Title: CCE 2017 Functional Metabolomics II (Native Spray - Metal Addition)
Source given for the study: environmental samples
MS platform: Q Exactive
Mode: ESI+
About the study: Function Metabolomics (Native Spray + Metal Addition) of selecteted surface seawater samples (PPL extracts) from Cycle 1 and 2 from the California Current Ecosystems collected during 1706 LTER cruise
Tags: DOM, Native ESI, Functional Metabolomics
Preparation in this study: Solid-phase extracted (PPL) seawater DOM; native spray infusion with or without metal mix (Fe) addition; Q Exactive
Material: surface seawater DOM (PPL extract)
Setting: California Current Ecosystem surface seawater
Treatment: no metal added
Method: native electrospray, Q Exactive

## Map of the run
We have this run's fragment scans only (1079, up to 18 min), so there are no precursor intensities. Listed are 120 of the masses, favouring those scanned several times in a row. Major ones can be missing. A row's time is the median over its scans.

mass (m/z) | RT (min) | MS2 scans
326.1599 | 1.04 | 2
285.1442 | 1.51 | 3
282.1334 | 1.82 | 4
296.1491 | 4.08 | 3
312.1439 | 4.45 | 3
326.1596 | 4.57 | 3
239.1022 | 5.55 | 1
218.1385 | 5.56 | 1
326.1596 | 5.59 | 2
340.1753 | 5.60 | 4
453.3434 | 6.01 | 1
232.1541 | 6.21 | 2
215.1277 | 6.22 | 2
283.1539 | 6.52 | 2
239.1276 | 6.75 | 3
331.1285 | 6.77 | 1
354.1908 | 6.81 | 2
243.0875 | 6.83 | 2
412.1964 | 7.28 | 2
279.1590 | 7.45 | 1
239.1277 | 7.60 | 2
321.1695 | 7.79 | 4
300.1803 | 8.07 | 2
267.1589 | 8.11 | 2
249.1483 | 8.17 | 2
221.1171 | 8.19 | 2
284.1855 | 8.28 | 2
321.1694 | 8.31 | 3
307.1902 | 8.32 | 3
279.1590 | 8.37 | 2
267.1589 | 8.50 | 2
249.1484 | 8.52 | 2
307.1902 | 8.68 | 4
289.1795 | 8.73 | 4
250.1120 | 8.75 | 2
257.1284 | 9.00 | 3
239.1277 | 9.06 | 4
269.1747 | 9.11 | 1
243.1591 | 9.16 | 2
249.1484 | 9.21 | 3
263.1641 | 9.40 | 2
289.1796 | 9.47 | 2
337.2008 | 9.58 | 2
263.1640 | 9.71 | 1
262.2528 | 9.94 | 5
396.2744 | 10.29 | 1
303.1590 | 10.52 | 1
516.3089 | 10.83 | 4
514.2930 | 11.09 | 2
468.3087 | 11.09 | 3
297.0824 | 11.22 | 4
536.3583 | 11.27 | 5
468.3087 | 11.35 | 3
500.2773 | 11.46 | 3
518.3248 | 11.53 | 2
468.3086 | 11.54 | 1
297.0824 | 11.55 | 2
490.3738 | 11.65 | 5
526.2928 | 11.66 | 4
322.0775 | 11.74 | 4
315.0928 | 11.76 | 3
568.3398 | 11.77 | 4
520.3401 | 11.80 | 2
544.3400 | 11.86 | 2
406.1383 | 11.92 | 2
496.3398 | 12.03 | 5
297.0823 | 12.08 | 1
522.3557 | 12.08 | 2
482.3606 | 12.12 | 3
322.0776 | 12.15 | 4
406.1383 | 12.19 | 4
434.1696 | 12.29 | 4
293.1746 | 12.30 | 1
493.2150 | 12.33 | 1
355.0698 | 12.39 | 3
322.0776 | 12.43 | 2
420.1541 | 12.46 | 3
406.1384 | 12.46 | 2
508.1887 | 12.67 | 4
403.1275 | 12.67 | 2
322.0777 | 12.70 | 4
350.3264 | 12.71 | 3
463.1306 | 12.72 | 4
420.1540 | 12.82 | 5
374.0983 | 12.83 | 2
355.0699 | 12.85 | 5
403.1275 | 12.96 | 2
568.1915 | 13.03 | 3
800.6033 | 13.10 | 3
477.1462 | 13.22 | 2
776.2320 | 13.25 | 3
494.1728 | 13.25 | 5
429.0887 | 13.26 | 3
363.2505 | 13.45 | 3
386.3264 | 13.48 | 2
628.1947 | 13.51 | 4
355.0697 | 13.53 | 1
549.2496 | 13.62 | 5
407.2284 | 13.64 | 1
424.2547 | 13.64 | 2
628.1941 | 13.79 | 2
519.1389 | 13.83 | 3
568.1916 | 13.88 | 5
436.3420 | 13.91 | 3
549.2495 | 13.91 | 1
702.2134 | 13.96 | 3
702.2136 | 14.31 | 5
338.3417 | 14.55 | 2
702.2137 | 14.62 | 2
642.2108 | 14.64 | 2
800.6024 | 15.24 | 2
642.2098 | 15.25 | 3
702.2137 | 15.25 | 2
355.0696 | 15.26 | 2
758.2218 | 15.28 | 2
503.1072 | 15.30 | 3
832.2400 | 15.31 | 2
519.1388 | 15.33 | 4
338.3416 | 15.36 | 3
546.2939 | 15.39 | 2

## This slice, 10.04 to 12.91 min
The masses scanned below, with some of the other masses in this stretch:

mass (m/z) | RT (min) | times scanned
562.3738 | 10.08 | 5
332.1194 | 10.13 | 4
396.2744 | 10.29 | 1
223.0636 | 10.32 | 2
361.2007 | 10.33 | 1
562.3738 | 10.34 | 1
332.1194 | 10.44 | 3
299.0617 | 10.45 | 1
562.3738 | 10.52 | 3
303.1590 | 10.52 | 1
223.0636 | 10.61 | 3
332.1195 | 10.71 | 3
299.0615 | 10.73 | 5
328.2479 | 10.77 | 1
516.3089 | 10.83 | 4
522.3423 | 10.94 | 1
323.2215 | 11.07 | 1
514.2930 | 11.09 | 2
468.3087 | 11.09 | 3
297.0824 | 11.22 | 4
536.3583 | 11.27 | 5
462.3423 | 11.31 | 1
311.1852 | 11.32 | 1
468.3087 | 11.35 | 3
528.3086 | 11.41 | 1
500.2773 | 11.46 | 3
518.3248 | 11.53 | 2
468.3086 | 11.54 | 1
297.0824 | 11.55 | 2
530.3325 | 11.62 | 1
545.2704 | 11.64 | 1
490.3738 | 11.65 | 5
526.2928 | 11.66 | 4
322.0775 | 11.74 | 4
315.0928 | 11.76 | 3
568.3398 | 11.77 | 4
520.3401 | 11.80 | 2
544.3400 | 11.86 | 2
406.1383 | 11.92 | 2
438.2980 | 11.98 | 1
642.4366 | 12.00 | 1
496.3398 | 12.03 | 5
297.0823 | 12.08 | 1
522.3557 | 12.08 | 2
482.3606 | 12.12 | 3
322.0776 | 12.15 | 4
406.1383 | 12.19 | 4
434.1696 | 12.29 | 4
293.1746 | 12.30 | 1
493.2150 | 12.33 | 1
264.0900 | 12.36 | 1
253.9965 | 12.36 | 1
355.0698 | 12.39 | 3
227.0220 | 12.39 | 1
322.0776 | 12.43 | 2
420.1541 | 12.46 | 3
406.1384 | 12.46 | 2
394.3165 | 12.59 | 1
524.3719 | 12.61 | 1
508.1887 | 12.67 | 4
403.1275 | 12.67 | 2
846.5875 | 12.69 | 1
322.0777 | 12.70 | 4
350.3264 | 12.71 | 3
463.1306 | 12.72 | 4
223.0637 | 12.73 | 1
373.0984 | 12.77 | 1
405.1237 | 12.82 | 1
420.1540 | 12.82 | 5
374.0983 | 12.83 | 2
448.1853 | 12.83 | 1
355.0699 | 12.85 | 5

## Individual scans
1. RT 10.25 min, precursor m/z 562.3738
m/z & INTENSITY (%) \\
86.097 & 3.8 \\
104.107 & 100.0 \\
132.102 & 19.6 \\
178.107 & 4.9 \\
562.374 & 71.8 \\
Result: [M+H]+ of C32H51NO7; a weak lead is LDGCC 22:6, CCC=CCC=CCC=CCC=CCC=CCC=CCCC(=O)OCC(O)COC(OCC[N+](C)(C)C)C(=O)[O-] or something close to it. Confidence 0.67. Class: Glycerolipids.
Peak formulas, by exact mass:
  104.107 C5H14NO+
  132.102 C6H14NO2+
  178.107 C7H16NO4+
  562.374 precursor

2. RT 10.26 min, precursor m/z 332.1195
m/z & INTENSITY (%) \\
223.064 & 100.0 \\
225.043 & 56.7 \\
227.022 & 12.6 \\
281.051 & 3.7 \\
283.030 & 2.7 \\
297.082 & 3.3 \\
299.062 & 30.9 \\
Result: Likely siloxane background ion. Confidence 0.95.

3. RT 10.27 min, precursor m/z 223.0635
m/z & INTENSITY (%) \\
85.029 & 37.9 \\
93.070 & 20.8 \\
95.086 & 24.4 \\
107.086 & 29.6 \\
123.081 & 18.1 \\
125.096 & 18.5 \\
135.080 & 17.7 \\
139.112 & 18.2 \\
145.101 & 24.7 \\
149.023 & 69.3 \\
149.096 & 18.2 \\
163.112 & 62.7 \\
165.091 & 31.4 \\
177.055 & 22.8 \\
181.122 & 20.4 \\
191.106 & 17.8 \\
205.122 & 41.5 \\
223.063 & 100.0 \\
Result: By mass alone: 107.086 C8H11+, 95.086 C7H11+, 93.070 C7H9+, 85.029 C4H5O2+. Formula: undetermined. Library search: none.

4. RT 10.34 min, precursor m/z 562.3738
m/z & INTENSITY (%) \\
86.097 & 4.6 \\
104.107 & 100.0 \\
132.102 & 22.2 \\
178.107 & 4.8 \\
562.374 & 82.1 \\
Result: [M+H]+ of C32H51NO7; a weak lead is LDGCC 22:6, CCC=CCC=CCC=CCC=CCC=CCC=CCCC(=O)OCC(O)COC(OCC[N+](C)(C)C)C(=O)[O-] or something close to it. Confidence 0.67. Class: Glycerolipids.
Peak formulas, by exact mass:
  86.097 C5H12N+
  104.107 C5H14NO+
  132.102 C6H14NO2+
  178.107 C7H16NO4+
  562.374 precursor

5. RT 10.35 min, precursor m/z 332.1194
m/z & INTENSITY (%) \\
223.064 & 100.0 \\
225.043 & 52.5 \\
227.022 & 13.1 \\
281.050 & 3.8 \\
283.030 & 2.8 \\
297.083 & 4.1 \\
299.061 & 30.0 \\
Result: Likely siloxane background ion. Confidence 0.95.

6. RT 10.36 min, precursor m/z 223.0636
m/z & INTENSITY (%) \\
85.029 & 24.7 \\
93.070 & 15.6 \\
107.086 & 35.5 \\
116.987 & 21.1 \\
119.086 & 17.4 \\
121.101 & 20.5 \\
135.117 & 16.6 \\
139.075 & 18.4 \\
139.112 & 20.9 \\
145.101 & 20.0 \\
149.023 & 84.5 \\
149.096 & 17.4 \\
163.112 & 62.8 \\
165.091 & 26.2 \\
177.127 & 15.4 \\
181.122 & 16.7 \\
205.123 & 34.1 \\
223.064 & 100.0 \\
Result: By mass alone: 119.086 C9H11+, 107.086 C8H11+, 93.070 C7H9+, 85.029 C4H5O2+. Formula: undetermined. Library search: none.

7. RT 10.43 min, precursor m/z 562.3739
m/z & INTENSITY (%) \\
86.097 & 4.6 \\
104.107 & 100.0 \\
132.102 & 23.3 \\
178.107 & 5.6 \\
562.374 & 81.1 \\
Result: [M+H]+ of C32H51NO7; a weak lead is LDGCC 22:6, CCC=CCC=CCC=CCC=CCC=CCC=CCCC(=O)OCC(O)COC(OCC[N+](C)(C)C)C(=O)[O-] or something close to it. Confidence 0.66. Class: Glycerolipids.
Peak formulas, by exact mass:
  86.097 C5H12N+
  104.107 C5H14NO+
  132.102 C6H14NO2+
  178.107 C7H16NO4+
  562.374 precursor

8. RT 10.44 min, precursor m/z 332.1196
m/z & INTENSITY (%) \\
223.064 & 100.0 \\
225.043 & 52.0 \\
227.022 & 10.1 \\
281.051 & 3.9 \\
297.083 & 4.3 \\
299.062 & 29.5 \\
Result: Likely siloxane background ion. Confidence 0.95.

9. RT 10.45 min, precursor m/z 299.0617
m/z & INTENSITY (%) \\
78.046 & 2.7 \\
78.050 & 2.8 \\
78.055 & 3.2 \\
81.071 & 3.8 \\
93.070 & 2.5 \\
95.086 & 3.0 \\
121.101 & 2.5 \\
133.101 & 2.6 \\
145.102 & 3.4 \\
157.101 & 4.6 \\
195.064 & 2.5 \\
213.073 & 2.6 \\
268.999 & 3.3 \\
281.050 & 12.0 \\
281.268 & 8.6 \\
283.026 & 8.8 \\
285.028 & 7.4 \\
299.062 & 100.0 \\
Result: By mass alone: 95.086 C7H11+, 93.070 C7H9+, 81.071 C6H9+, 78.055 C2H8NO2+. Formula: undetermined. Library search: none.

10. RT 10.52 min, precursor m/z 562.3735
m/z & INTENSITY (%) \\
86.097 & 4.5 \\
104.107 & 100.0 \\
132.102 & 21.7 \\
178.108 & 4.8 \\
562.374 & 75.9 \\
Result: [M+H]+ of C32H51NO7; a weak lead is LDGCC 22:6, CCC=CCC=CCC=CCC=CCC=CCC=CCCC(=O)OCC(O)COC(OCC[N+](C)(C)C)C(=O)[O-] or something close to it. Confidence 0.67. Class: Glycerolipids.
Peak formulas, by exact mass:
  86.097 C5H12N+
  104.107 C5H14NO+
  132.102 C6H14NO2+
  178.108 C7H16NO4+
  562.374 precursor

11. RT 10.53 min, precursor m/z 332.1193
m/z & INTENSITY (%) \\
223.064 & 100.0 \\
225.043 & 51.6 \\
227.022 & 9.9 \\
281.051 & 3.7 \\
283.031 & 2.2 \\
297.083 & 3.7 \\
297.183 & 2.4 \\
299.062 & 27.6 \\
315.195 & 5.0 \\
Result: Likely siloxane background ion. Confidence 0.95.

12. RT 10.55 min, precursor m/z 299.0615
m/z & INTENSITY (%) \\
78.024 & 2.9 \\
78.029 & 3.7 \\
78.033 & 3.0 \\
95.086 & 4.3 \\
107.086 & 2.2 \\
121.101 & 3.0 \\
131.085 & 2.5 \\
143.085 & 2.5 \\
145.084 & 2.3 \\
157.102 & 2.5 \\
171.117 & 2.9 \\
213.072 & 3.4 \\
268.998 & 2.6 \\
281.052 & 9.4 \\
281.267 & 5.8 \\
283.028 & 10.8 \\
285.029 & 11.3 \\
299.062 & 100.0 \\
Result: Neutral losses: H2O to 281.052. By mass alone: 95.086 C7H11+. Formula: undetermined. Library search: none.

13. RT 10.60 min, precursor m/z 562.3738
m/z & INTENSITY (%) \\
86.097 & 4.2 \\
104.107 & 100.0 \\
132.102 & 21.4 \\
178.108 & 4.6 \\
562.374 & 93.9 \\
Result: [M+H]+ of C32H51NO7; a weak lead is LDGCC 22:6, CCC=CCC=CCC=CCC=CCC=CCC=CCCC(=O)OCC(O)COC(OCC[N+](C)(C)C)C(=O)[O-] or something close to it. Confidence 0.67. Class: Glycerolipids.
Peak formulas, by exact mass:
  86.097 C5H12N+
  104.107 C5H14NO+
  132.102 C6H14NO2+
  178.108 C7H16NO4+
  562.374 precursor

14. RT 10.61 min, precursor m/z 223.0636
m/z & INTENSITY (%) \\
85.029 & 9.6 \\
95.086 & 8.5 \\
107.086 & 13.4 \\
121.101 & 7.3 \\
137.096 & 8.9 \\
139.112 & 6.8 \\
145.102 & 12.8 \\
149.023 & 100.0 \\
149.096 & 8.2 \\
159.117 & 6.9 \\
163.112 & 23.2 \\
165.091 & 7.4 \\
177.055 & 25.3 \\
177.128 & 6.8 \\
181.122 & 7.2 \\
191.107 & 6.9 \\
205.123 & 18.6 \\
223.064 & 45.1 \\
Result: By mass alone: 107.086 C8H11+, 95.086 C7H11+, 85.029 C4H5O2+. Formula: undetermined. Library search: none.

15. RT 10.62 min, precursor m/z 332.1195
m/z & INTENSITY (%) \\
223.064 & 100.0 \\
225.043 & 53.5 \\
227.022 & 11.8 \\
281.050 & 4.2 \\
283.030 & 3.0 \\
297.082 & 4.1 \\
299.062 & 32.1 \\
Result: Likely siloxane background ion. Confidence 0.95.

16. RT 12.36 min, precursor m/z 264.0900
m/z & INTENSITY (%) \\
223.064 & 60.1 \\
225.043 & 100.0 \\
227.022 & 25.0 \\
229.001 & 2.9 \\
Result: Likely siloxane background ion. Confidence 0.95.

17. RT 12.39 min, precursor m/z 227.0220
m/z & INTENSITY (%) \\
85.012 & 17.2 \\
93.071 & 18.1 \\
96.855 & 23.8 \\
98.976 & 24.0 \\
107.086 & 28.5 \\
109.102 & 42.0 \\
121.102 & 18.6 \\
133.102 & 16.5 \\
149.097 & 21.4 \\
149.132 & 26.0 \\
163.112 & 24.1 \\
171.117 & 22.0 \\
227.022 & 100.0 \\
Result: Likely inorganic or metal-containing ion. A better scan would help confirm this. Confidence 0.78.

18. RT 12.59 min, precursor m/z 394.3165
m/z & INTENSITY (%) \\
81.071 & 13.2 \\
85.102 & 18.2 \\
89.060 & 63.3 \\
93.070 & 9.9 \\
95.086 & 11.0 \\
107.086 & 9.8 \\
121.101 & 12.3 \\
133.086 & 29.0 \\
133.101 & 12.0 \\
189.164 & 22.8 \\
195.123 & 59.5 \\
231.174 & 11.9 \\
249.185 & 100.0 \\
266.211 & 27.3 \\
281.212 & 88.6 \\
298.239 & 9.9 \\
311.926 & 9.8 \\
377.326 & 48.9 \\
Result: Tentative composition C20H44NO6+. Possibly formed in the source. Confidence 0.75.
Peak formulas, by exact mass:
  81.071 C6H9+
  85.102 C6H13+
  89.060 C4H9O2+
  93.070 C7H9+
  95.086 C7H11+
  107.086 C8H11+
  121.101 C9H13+
  133.086 C6H13O3+
  133.101 C10H13+
  189.164 C14H21+
  195.123 C8H19O5+ (C12H25NO lost)
  281.212 C17H29O3+
  298.239 C17H32NO3+

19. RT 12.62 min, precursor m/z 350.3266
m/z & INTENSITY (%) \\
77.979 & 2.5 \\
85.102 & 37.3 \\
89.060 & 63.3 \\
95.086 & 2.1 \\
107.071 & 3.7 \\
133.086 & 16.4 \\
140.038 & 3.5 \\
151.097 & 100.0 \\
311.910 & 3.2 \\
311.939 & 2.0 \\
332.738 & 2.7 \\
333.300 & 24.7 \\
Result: [M+NH4]+ of C19H40O4; a weak lead is 2-[2-(2-tridecoxyethoxy)ethoxy]ethanol, CCCCCCCCCCCCCOCCOCCOCCO or something close to it. Confidence 0.57. Class: Organooxygen compounds.
Peak formulas, by exact mass:
  85.102 C6H13+
  151.097 C6H15O4+ (C13H29N lost)
  333.300 C19H41O4+ (NH3 lost)

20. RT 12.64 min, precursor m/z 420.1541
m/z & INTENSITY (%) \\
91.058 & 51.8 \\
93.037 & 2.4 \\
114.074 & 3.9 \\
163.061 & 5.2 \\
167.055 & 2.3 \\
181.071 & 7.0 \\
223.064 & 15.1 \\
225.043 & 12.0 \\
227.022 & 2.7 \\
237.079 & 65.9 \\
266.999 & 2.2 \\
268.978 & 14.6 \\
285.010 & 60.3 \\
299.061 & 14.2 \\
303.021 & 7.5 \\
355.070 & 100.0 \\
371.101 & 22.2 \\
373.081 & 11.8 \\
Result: Likely siloxane background ion. Confidence 0.95.

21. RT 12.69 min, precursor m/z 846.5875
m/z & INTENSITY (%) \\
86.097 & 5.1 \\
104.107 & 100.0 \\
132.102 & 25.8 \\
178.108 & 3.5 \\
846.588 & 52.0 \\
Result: Tentative composition C52H80NO8+.
Peak formulas, by exact mass:
  86.097 C5H12N+
  104.107 C5H14NO+
  132.102 C6H14NO2+
  846.588 precursor

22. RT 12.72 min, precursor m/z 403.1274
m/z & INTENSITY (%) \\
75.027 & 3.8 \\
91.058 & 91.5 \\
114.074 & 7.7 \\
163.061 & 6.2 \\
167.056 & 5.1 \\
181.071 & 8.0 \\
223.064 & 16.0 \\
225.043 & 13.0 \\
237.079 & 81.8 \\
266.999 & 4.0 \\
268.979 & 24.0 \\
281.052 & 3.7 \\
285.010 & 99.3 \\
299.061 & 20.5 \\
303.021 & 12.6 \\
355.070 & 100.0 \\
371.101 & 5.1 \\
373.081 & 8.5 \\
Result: Likely siloxane background ion. Confidence 0.95.

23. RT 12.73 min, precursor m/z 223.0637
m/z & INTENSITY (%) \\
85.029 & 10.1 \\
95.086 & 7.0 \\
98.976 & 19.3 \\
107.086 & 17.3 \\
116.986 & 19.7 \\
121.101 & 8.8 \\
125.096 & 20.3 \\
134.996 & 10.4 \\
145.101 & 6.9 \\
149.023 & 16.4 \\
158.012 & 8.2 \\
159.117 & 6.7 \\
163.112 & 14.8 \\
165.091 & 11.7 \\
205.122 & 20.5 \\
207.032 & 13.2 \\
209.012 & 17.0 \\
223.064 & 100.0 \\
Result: By mass alone: 125.096 C8H13O+, 107.086 C8H11+, 95.086 C7H11+, 85.029 C4H5O2+. Formula: undetermined. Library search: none.

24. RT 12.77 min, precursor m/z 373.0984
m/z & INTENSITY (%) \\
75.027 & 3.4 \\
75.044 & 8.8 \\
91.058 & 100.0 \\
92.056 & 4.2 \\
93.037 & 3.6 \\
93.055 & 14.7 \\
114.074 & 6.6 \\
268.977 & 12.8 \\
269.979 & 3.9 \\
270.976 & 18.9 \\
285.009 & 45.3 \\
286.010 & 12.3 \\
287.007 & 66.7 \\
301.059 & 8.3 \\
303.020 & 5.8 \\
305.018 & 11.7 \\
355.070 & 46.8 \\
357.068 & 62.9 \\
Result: By mass alone: 93.055 C3H9O3+, 75.044 C3H7O2+. Formula: undetermined. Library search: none.

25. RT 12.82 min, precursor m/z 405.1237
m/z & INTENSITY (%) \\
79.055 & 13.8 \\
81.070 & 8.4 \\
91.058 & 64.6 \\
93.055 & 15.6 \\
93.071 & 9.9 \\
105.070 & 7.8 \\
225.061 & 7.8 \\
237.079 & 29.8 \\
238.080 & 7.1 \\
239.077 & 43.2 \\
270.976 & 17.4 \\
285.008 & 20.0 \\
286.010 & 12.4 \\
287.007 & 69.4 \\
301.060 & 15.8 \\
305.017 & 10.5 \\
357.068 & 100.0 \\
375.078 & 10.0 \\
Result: By mass alone: 105.070 C8H9+, 93.071 C7H9+, 93.055 C3H9O3+, 81.070 C6H9+, 79.055 C6H7+. Formula: undetermined. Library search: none.

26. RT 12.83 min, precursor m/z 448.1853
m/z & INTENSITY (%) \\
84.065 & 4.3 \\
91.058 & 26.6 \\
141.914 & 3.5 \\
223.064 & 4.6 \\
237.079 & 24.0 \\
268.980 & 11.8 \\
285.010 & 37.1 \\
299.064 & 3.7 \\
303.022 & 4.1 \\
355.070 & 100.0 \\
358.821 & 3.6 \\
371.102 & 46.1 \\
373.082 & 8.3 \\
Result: Likely siloxane background ion. Confidence 0.95.

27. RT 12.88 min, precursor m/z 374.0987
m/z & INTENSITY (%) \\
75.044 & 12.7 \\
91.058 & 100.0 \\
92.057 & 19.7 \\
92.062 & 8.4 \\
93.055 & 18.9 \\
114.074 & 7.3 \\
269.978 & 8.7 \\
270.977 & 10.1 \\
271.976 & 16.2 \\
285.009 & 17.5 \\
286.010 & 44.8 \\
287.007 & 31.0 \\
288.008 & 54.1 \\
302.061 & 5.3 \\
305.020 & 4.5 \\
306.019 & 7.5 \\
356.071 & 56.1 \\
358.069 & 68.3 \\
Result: By mass alone: 93.055 C3H9O3+, 75.044 C3H7O2+. Formula: undetermined. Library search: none.

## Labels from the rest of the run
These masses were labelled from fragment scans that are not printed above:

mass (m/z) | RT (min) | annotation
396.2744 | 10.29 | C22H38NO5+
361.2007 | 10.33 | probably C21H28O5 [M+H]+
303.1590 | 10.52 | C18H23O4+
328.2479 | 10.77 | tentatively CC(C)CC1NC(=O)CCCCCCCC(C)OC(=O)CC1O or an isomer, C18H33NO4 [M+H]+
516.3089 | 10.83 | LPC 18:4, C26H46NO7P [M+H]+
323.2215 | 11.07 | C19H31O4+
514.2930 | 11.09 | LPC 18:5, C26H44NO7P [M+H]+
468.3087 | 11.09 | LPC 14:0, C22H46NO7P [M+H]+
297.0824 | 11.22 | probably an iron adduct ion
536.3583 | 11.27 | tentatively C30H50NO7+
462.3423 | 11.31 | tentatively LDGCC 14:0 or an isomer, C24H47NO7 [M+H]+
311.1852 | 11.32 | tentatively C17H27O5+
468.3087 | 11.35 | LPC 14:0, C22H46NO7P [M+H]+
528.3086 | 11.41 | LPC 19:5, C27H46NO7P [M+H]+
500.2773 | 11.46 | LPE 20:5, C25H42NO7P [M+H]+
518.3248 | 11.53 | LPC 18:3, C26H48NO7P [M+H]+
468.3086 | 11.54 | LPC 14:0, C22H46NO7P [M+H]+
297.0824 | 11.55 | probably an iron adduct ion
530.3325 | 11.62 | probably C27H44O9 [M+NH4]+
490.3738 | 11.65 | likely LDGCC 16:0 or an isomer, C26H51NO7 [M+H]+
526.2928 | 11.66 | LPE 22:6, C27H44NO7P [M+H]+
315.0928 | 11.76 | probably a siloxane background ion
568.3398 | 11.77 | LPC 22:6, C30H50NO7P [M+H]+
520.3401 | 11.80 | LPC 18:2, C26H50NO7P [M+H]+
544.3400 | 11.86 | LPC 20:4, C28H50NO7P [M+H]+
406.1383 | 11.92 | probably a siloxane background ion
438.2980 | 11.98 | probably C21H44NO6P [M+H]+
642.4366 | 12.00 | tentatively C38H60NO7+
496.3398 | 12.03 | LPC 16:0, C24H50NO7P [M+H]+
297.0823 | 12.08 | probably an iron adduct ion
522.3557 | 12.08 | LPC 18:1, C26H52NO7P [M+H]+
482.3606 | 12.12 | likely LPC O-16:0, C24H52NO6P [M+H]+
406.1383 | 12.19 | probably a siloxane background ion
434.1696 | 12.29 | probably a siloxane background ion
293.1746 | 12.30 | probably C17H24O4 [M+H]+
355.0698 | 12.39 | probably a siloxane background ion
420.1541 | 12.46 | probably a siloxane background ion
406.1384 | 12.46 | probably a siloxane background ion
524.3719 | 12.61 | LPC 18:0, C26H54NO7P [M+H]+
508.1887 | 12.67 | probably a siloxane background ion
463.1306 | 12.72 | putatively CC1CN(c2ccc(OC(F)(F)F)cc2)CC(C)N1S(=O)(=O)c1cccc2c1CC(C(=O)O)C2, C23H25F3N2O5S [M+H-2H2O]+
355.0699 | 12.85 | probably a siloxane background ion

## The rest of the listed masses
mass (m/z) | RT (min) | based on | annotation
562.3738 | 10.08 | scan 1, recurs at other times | tentatively LDGCC 22:6 or an isomer, C32H51NO7 [M+H]+ (perhaps background, or a peak's tail)
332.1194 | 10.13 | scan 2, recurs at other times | probably a siloxane background ion (perhaps background, or a peak's tail)
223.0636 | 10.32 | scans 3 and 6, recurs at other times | not assigned (perhaps background, or a peak's tail)
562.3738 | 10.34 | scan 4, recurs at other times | tentatively LDGCC 22:6 or an isomer, C32H51NO7 [M+H]+ (perhaps background, or a peak's tail)
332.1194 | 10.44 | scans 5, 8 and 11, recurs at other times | probably a siloxane background ion (perhaps background, or a peak's tail)
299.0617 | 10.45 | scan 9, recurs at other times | not assigned (perhaps background, or a peak's tail)
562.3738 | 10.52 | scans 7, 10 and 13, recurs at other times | tentatively LDGCC 22:6 or an isomer, C32H51NO7 [M+H]+ (perhaps background, or a peak's tail)
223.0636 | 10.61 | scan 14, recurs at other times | not assigned (perhaps background, or a peak's tail)
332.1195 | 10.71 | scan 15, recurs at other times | probably a siloxane background ion (perhaps background, or a peak's tail)
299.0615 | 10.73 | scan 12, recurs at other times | not assigned (perhaps background, or a peak's tail)
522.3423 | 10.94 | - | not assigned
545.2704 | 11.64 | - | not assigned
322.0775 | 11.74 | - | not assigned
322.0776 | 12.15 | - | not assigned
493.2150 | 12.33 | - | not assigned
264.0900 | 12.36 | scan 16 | probably a siloxane background ion
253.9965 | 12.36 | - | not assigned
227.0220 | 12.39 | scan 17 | probably an inorganic or metal-containing ion
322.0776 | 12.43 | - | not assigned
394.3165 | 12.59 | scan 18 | tentatively C20H44NO6+
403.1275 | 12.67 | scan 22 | probably a siloxane background ion
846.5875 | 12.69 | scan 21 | tentatively C52H80NO8+
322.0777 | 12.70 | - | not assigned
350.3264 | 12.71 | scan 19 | tentatively 2-[2-(2-tridecoxyethoxy)ethoxy]ethanol or an isomer, C19H40O4 [M+NH4]+, usually a lab contaminant
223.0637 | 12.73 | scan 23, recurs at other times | not assigned (perhaps background, or a peak's tail)
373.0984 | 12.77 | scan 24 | not assigned
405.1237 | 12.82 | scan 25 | not assigned
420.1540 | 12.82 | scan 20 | probably a siloxane background ion
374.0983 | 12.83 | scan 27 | not assigned
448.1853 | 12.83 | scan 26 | probably a siloxane background ion